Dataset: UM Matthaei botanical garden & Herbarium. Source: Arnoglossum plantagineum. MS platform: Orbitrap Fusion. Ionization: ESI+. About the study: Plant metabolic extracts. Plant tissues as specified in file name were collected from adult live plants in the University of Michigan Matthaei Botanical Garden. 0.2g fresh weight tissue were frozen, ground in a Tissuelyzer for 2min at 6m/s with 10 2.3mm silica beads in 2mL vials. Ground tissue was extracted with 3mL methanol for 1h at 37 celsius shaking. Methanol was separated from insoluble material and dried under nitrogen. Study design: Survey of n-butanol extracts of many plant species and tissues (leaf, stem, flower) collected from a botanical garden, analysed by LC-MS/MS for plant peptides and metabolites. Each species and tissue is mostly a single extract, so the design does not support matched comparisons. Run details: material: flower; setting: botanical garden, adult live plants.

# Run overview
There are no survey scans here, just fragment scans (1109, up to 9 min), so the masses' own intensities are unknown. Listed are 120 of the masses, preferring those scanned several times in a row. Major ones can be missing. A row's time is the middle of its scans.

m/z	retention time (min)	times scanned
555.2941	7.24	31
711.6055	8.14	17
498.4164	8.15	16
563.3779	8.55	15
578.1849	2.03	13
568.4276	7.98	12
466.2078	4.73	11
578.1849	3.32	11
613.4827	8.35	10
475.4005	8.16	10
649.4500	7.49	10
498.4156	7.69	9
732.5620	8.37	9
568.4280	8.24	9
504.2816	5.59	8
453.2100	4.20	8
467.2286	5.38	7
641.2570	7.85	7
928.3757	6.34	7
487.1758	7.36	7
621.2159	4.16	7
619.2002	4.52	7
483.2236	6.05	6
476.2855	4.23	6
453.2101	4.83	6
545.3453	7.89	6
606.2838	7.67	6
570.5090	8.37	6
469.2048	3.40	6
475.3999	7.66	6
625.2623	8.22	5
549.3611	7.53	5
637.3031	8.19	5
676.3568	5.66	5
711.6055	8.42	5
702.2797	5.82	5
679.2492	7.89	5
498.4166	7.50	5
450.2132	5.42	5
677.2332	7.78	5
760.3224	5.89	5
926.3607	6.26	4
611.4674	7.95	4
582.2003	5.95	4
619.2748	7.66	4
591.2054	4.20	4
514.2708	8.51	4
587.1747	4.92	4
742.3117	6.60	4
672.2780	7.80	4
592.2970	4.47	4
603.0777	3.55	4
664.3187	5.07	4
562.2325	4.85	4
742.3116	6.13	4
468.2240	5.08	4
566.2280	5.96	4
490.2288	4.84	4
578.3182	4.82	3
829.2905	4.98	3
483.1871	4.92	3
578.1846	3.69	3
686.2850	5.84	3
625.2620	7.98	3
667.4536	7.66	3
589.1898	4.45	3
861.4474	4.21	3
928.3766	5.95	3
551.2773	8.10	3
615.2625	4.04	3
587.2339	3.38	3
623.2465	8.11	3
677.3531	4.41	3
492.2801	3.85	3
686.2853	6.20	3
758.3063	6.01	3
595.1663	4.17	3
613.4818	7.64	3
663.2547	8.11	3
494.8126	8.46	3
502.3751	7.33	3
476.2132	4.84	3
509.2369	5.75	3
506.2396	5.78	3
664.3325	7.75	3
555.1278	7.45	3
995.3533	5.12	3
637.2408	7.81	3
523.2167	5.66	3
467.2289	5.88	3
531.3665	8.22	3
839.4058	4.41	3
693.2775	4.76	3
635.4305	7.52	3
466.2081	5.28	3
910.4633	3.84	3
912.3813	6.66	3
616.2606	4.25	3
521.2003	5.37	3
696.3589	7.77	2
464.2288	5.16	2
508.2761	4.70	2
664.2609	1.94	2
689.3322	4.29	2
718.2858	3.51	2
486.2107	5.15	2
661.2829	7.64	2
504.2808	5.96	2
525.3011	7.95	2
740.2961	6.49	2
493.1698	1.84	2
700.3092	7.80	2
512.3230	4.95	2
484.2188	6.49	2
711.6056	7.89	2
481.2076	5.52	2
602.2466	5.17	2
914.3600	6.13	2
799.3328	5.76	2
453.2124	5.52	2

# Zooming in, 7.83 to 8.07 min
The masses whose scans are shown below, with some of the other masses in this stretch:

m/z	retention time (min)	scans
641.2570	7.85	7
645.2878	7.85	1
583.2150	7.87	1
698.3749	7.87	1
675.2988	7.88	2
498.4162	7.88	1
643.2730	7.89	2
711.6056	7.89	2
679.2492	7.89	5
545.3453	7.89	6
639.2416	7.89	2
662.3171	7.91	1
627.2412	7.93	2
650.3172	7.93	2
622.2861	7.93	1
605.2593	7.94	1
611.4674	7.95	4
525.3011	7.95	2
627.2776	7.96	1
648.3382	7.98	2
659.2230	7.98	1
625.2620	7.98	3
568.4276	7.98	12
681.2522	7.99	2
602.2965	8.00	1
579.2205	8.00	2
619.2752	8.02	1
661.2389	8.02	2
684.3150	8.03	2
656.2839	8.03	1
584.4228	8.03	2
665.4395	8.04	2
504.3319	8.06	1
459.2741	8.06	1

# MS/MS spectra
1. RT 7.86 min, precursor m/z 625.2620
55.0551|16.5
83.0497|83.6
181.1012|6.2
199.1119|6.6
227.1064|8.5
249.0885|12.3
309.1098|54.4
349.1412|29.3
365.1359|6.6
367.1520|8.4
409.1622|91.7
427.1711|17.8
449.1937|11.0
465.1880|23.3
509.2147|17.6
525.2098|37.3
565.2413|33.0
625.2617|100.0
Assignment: Assigned product ions: 409.1622 C22H26NaO6+, 349.1412 C20H22NaO4+, 309.1098 C17H18NaO4+, 83.0497 C5H7O+. Ion C32H42NaO11+, likely [M+Na]+ of C32H42O11; structure open.

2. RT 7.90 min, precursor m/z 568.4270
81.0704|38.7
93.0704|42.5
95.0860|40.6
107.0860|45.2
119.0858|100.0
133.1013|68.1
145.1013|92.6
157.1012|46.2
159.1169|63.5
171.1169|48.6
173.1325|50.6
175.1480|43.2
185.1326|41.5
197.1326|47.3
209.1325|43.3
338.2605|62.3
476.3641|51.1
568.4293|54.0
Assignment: Candidate ion formulas, none certain: C36H59NO2P+, score 0.10. Low-mass fragments fit 173.1325 C13H17+, 159.1169 C12H15+, 145.1013 C11H13+, 133.1013 C10H13+, 119.0858 C9H11+.

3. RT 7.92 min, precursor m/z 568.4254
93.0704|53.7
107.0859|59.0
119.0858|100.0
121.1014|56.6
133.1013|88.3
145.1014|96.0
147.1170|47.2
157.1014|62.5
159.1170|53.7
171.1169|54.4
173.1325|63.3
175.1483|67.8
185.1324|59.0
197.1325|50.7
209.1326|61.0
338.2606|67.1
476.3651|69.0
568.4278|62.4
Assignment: Candidate ion formulas, none certain: C38H54N3O+, score 0.11. Low-mass fragments fit 173.1325 C13H17+, 157.1014 C12H13+, 145.1014 C11H13+, 133.1013 C10H13+, 119.0858 C9H11+.

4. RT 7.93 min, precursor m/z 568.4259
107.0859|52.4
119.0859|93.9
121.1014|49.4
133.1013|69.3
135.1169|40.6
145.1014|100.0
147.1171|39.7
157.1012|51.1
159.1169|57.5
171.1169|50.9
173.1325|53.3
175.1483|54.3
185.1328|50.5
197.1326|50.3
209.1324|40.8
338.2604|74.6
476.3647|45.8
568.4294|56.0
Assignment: Candidate ion formulas, none certain: C38H54N3O+, score 0.15. Low-mass fragments fit 173.1325 C13H17+, 159.1169 C12H15+, 145.1014 C11H13+, 133.1013 C10H13+, 119.0859 C9H11+.

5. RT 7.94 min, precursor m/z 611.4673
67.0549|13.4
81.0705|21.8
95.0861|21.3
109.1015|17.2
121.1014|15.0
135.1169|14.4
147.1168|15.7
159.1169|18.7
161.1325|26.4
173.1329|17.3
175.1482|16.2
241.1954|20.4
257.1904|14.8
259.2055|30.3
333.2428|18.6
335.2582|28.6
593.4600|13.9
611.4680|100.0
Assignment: Level 3: related to DG 36:6, with -H2 (-2.0157 Da). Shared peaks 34, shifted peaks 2. That gives C39H62O5 ([M+H]+). Reads as two fewer hydrogens (one more ring or double bond). Treat the relationship as a lead only.

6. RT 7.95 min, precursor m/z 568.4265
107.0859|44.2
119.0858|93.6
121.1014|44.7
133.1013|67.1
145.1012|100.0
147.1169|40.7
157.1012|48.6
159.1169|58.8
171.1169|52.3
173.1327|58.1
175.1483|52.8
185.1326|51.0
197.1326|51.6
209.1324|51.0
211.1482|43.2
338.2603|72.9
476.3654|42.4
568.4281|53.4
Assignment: Candidate ion formulas, none certain: C38H54N3O+, score 0.16. Low-mass fragments fit 173.1327 C13H17+, 159.1169 C12H15+, 145.1012 C11H13+, 133.1013 C10H13+, 119.0858 C9H11+.

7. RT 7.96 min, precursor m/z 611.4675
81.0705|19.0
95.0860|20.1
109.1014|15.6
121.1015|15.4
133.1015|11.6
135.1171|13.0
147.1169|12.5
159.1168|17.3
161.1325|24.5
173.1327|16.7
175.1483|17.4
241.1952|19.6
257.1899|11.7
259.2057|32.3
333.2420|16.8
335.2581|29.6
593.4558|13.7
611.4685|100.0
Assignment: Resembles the [M+H]+ spectrum of DG 36:6 (m/z 613.4827); the precursor differs by -H2. (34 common, 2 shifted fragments) Formula C39H62O5, [M+H]+. The scaffold is a hypothesis.

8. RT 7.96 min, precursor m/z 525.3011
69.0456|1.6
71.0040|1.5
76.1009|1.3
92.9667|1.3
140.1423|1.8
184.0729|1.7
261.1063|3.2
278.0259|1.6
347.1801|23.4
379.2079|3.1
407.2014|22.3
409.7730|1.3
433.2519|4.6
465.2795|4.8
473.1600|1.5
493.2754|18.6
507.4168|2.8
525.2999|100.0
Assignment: Mass differences fit CH4O to 493.2754, C2H4O2 to 465.2795. Low-mass fragments fit 69.0456 C3H5N2+.

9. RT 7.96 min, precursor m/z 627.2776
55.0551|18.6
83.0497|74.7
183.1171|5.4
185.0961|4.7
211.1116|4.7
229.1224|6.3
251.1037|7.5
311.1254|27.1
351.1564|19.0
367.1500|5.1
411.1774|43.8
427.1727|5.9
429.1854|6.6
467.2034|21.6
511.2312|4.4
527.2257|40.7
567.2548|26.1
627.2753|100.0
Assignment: Peaks explained: 567.2548 C30H40NaO9+, 467.2034 C25H32NaO7+, 411.1774 C22H28NaO6+, 351.1564 C20H24NaO4+, 311.1254 C17H20NaO4+, 83.0497 C5H7O+. Ion formula probably C32H44NaO11+.

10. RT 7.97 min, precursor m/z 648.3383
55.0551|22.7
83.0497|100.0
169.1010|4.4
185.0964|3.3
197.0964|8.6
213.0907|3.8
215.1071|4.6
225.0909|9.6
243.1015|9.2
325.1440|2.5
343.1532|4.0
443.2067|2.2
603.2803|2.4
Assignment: Assigned ions: 83.0497 C5H7O+, 55.0551 C4H7+. Ion C34H50NO11+, likely [M+NH4]+ of C34H46O11; structure open.

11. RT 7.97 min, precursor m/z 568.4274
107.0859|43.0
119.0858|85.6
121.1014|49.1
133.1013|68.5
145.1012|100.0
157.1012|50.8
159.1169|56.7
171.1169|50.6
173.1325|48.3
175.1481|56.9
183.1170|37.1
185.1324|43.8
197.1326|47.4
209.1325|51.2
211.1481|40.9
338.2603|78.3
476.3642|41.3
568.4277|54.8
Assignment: Candidate ion formulas, none certain: C36H59NO2P+, score 0.14. Low-mass fragments fit 159.1169 C12H15+, 157.1012 C12H13+, 145.1012 C11H13+, 133.1013 C10H13+, 119.0858 C9H11+.

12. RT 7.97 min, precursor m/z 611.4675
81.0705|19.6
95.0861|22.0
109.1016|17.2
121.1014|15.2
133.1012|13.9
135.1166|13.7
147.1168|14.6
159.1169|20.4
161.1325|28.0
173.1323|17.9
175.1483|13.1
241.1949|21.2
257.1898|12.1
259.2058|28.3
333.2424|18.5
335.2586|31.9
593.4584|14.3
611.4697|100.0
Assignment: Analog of DG 36:6; mass difference -2.0157, -H2. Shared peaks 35, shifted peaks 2. So [M+H]+ of C39H62O5. Suggests two fewer hydrogens (one more ring or double bond). The link is tentative.

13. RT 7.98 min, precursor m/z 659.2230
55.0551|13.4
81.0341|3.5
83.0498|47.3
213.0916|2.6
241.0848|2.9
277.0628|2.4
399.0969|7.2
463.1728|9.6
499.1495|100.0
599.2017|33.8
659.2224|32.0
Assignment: Candidate ion formulas, none certain: C35H35N2O11+, score 0.13. Mass differences fit C2H4O2 to 599.2017. Low-mass fragments fit 83.0498 C5H7O+, 55.0551 C4H7+.

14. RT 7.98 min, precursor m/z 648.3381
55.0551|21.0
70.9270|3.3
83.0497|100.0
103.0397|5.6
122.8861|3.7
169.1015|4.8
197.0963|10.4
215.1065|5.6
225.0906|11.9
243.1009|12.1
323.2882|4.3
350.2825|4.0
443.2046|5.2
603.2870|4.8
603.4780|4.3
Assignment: Fragment formulas: 243.1009 C15H15O3+, 225.0906 C15H13O2+, 197.0963 C14H13O+, 103.0397 C4H7O3+, 83.0497 C5H7O+, 55.0551 C4H7+. Ion C34H50NO11+, likely [M+NH4]+ of C34H46O11; structure open.

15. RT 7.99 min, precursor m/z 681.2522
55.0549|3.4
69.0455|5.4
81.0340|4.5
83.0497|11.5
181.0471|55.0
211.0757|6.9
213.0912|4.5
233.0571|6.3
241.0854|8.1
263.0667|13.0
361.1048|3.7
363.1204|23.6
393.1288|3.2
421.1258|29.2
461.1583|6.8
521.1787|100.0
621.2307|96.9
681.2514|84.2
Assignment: Fragment formulas: 421.1258 C22H22NaO7+, 363.1204 C20H20NaO5+, 181.0471 C7H10NaO4+. Ion C34H42NaO13+, likely [M+Na]+ of C34H42O13; structure open.

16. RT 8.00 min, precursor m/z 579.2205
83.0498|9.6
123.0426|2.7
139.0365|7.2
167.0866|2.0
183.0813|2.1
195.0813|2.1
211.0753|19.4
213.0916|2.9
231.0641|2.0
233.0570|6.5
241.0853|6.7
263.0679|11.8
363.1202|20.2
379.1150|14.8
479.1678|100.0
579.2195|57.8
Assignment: Peaks explained: 479.1678 C25H28NaO8+, 363.1202 C20H20NaO5+, 211.0753 C14H11O2+. Ion C30H36NaO10+, likely [M+Na]+ of C30H36O10; structure open.

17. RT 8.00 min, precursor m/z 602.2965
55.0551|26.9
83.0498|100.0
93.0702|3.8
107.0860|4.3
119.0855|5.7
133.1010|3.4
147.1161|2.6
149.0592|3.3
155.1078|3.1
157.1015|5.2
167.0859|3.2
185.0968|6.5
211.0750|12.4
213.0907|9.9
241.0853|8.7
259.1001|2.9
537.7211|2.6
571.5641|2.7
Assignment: Candidate ion formulas, none certain: C32H44NO10+, score 0.57; C33H48NO5S2+, score 0.12; C27H49NNaO10S+, score 0.10. If C32H44NO10+: assigned ions: 213.0907 C14H13O2+, 211.0750 C14H11O2+, 83.0498 C5H7O+, 55.0551 C4H7+.

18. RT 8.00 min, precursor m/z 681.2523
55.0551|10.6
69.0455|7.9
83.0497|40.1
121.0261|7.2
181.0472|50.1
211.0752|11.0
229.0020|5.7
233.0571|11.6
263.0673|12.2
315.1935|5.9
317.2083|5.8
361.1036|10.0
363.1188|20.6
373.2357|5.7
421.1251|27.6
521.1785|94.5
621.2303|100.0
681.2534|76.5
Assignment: Fragments: 621.2303 C32H38NaO11+, 421.1251 C22H22NaO7+, 263.0673 C15H12NaO3+, 233.0571 C14H10NaO2+, 181.0472 C7H10NaO4+, 83.0497 C5H7O+. Ion C34H42NaO13+, likely [M+Na]+ of C34H42O13; structure open.

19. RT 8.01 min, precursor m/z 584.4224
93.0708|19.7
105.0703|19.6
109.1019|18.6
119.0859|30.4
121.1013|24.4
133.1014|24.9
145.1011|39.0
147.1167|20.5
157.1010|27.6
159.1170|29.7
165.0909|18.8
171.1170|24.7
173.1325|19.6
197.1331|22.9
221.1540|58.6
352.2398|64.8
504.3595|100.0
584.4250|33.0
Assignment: Candidate ion formulas, none certain: C36H59NO3P+, score 0.10. Low-mass fragments fit 159.1170 C12H15+, 157.1010 C12H13+, 145.1011 C11H13+, 133.1014 C10H13+, 119.0859 C9H11+.

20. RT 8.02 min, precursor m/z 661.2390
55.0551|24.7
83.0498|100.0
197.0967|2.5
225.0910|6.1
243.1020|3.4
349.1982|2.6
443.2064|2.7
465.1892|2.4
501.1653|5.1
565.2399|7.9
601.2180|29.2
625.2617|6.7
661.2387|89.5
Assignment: Mass differences fit C2H4O2 to 601.2180. Low-mass fragments fit 83.0498 C5H7O+, 55.0551 C4H7+.

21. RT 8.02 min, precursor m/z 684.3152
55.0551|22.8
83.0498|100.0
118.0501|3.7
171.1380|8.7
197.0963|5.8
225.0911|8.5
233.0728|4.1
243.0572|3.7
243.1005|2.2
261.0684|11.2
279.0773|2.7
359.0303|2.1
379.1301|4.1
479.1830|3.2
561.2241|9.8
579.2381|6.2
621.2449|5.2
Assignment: Low-mass fragments fit 83.0498 C5H7O+, 55.0551 C4H7+.

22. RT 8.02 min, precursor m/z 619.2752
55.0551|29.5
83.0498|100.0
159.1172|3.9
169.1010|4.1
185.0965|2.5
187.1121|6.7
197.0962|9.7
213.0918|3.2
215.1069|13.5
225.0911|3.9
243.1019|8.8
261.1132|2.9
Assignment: Composition C32H43O12+; not identified further.

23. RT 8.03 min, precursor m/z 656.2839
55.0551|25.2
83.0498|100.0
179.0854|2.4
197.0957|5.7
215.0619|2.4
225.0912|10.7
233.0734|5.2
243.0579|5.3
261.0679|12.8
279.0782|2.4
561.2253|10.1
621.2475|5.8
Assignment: Candidate ion formulas, none certain: C31H47NO12P+, score 0.10. Low-mass fragments fit 83.0498 C5H7O+, 55.0551 C4H7+.

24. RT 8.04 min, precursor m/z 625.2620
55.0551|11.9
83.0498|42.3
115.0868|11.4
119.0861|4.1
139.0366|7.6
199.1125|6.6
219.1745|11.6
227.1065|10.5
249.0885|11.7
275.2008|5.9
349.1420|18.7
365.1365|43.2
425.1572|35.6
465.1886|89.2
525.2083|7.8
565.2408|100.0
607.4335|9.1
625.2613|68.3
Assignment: Fragments: 465.1886 C25H30NaO7+, 425.1572 C22H26NaO7+, 365.1365 C20H22NaO5+, 83.0498 C5H7O+. Ion C32H42NaO11+, likely [M+Na]+ of C32H42O11; structure open.

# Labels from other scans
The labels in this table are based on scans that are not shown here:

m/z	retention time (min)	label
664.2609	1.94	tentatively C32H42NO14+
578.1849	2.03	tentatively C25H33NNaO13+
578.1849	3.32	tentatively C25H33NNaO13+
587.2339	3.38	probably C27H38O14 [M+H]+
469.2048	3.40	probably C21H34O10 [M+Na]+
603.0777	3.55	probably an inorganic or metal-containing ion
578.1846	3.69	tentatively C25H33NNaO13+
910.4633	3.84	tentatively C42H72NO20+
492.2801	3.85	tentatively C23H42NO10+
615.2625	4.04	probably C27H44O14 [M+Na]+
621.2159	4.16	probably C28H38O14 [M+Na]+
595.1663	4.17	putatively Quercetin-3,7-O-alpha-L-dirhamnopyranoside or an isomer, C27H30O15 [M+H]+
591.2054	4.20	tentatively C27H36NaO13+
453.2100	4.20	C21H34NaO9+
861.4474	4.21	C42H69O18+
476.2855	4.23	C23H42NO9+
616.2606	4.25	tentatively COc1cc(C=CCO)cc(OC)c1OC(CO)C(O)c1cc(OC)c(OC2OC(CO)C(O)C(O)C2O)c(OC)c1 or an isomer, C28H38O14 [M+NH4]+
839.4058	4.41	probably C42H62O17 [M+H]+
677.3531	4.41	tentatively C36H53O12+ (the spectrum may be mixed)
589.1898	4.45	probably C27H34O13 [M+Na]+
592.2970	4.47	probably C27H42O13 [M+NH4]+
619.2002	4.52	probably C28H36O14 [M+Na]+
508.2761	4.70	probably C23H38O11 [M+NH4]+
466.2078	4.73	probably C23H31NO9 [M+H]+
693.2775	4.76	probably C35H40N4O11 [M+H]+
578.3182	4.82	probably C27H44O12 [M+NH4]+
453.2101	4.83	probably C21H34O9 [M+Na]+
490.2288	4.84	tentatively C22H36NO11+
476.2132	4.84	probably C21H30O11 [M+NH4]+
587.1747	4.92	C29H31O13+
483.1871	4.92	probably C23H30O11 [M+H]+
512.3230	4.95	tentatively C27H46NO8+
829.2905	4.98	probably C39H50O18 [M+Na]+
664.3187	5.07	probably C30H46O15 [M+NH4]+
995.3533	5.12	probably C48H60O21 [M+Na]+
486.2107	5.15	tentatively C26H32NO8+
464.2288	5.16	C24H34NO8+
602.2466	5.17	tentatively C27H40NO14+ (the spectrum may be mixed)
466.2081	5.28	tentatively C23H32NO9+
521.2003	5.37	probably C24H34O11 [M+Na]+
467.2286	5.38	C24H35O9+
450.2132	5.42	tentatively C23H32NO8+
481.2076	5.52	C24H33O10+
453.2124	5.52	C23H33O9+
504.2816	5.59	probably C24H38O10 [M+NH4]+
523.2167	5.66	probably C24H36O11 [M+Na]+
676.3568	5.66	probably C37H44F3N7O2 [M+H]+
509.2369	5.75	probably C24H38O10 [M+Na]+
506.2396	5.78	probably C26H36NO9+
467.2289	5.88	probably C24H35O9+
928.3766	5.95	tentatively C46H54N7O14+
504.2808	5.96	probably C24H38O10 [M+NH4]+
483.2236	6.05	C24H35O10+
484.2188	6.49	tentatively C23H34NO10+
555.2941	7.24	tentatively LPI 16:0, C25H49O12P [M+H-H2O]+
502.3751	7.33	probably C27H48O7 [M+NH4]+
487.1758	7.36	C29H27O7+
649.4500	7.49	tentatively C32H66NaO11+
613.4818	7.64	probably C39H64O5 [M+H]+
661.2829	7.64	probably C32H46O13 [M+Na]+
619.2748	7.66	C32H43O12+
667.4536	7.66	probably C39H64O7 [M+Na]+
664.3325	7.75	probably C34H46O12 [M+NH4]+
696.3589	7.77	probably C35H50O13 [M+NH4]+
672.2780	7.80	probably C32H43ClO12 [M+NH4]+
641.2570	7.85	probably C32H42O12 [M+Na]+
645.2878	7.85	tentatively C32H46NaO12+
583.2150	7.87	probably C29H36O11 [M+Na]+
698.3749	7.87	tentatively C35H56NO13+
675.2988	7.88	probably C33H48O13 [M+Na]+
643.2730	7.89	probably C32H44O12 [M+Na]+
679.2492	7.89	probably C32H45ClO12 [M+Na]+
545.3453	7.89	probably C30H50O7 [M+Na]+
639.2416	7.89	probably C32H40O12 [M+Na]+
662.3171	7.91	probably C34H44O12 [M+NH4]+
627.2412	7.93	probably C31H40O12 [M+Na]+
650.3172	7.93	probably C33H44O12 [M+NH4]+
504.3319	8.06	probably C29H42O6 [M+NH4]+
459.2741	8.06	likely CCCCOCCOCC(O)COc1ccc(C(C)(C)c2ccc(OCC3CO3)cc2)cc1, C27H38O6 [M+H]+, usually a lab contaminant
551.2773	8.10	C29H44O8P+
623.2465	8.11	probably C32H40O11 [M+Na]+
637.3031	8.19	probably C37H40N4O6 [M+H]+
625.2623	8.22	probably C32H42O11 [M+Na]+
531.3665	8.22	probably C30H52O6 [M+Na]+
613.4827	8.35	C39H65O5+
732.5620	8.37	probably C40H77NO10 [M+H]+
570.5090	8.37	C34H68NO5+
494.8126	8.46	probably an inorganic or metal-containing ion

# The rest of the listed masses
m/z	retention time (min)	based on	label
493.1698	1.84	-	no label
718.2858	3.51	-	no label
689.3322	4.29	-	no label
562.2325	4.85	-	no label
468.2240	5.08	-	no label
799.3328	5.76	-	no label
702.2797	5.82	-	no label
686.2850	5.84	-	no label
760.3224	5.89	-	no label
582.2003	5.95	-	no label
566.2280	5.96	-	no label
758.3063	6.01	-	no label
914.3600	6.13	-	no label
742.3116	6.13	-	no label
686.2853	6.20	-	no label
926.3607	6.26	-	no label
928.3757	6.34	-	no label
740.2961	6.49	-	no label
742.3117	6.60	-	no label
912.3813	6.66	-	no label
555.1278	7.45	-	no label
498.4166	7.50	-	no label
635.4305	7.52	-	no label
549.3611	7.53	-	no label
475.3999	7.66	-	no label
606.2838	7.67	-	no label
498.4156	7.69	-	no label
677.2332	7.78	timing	probably [M+Na]+ of the molecule that gives 672.2780 (C32H43ClO12)
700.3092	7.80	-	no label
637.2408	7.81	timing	probably [M+H-H2O]+ of the molecule that gives 672.2780 (C32H43ClO12)
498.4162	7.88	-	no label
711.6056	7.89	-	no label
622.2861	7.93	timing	probably [M+NH4]+ of the molecule that gives 627.2412 (C31H40O12)
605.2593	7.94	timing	probably [M+H]+ of the molecule that gives 627.2412 (C31H40O12)
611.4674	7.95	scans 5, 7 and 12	probably C39H62O5 [M+H]+
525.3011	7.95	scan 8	no label
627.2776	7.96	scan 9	tentatively C32H44NaO11+
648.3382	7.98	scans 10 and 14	probably C34H46O11 [M+NH4]+
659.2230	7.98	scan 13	no label
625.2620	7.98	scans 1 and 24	probably C32H42O11 [M+Na]+
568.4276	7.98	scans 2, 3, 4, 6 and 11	no label
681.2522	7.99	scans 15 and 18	probably C34H42O13 [M+Na]+
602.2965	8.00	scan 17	no label
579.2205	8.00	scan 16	probably C30H36O10 [M+Na]+
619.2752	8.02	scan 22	C32H43O12+
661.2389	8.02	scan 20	no label
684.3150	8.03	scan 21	no label
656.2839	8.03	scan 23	no label
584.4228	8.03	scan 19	no label
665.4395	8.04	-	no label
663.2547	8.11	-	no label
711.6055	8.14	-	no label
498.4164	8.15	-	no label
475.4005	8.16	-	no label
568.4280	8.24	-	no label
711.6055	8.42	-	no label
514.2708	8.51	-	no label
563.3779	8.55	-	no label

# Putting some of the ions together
- At 7.80 min, 3 masses probably come from one molecule, C32H43ClO12: 672.2780 [M+NH4]+, 677.2332 [M+Na]+ and 637.2408 [M+H-H2O]+.
- At 7.93 min, 3 masses probably come from one molecule, C31H40O12: 627.2412 [M+Na]+, 605.2593 [M+H]+ and 622.2861 [M+NH4]+.